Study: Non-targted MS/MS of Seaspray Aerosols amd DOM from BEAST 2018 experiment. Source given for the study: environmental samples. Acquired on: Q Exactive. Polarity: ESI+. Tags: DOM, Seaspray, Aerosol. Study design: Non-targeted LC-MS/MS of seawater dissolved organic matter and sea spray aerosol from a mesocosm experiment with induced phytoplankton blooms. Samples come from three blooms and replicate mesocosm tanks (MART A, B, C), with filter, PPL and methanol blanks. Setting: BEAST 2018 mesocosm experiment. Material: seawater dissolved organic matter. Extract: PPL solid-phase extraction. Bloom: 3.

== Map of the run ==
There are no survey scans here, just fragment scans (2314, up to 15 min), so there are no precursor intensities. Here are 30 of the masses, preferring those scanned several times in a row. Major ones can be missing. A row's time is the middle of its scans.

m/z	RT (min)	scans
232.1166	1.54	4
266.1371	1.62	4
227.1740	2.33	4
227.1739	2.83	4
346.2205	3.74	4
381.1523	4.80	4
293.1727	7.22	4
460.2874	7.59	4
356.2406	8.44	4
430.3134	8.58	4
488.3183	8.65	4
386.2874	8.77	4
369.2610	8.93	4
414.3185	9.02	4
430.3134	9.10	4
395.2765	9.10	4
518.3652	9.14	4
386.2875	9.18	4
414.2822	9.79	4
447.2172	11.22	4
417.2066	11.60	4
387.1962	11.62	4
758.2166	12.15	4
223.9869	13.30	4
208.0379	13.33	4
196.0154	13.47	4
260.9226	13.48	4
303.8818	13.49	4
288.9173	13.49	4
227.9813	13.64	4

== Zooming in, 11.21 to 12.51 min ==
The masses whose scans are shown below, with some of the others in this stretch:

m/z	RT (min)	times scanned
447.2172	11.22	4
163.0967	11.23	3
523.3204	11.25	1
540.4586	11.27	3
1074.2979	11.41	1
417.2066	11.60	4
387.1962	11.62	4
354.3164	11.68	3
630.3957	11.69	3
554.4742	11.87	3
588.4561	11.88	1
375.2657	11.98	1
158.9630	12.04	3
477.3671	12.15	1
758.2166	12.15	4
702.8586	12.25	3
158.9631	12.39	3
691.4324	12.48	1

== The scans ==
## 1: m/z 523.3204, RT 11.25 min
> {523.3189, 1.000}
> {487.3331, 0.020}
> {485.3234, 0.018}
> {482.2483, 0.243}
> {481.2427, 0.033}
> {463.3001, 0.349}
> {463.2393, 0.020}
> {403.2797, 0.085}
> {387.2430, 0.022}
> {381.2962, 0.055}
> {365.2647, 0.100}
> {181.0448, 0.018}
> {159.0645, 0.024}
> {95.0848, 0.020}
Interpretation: Likely formula C27H48O8 ([M+Na]+, ion C27H48NaO8+). This scan alone may not settle the call.
Peaks:
- 95.0848 C7H11+
- 159.0645 C7H11O4+
- 365.2647 C20H38NaO4+ loss of C7H10O4
- 381.2962 C21H42NaO4+ loss of C6H6O4
- 403.2797 C23H40NaO4+ loss of C4H8O4
- 463.3001 C25H44NaO6+ loss of C2H4O2
- 523.3189 C27H48NaO8+ precursor

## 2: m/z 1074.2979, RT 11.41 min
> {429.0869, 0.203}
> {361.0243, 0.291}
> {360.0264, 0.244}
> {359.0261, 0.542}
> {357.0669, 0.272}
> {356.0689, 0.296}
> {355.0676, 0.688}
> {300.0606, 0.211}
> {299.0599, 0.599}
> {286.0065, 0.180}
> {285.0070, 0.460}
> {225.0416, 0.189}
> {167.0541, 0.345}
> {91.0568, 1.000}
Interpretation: Reads as siloxane background ion.

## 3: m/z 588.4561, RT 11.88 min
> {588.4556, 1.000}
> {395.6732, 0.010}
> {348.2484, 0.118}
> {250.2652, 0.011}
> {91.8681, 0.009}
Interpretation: Best ion formula, uncertain: C34H63NNaO5+. This scan alone may not settle the call.
Peaks:
- 348.2484 C19H35NNaO3+
- 588.4556 C34H63NNaO5+ precursor
Structure candidates for C34H63NO5 [M+Na]+, most likely first:
- CC(C)CCCCCCCC=CCCC(=O)OC(CCCCCCCCCCCC(C)C)CC(=O)NCC(=O)O 0.13
- none of these 0.87

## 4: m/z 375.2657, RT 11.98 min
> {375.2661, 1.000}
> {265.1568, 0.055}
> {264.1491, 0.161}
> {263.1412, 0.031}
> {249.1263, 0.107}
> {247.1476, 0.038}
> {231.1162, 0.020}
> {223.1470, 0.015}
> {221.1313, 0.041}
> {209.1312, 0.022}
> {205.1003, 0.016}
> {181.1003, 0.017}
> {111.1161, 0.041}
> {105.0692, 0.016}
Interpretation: Best ion formula, uncertain: C27H35O+.
Peaks:
- 105.0692 C8H9+
- 111.1161 C8H15+
- 181.1003 C14H13+ loss of C13H22O
- 205.1003 C16H13+ loss of C11H22O
- 209.1312 C16H17+ loss of C11H18O
- 221.1313 C17H17+ loss of C10H18O
- 223.1470 C17H19+ loss of C10H16O
- 231.1162 C18H15+ loss of C9H20O
- 247.1476 C19H19+ loss of C8H16O
- 249.1263 C18H17O+ loss of C9H18
- 263.1412 C19H19O+ loss of C8H16
- 264.1491 C19H20O+•
- 265.1568 C19H21O+ loss of C8H14
- 375.2661 C27H35O+ precursor

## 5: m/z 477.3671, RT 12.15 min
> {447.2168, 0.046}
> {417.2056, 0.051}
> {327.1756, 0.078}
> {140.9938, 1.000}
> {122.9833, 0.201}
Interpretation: Best ion formula, uncertain: C26H54O5P+.
Peaks:
- 122.9833 C2H4O4P+
- 140.9938 C2H6O5P+
Structure candidates for C26H53O5P [M+H]+, most likely first:
- 2-didodecoxyphosphorylacetic acid, CCCCCCCCCCCCOP(=O)(CC(=O)O)OCCCCCCCCCCCC 0.10
- 2-ethylhexyl 2-[bis(2-ethylhexoxy)phosphoryl]acetate, CCCCC(CC)COC(=O)CP(=O)(OCC(CC)CCCC)OCC(CC)CCCC 0.07
- none of these 0.83

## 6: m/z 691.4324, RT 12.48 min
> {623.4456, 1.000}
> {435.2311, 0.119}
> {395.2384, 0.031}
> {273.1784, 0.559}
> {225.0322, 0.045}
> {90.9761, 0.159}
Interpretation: Ranked ion formulas (unconfirmed): C34H63N2O12+, score 0.60. Assuming C34H63N2O12+: assigned ions: 435.2311 C19H35N2O9+, 273.1784 C13H25N2O4+.

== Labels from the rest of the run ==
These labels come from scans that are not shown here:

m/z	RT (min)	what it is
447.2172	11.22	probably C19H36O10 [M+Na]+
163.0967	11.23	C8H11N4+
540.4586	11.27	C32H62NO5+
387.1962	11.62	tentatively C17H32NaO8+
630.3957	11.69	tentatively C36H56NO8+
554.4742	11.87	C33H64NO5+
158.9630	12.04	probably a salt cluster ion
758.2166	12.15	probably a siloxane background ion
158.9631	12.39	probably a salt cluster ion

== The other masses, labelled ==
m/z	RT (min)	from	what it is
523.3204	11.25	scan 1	probably C27H48O8 [M+Na]+
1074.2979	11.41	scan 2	probably a siloxane background ion
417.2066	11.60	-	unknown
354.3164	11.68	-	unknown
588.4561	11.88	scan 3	tentatively C34H63NNaO5+
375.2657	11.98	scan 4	tentatively C27H35O+
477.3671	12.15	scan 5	tentatively C26H54O5P+
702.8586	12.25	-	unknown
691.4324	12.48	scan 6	unknown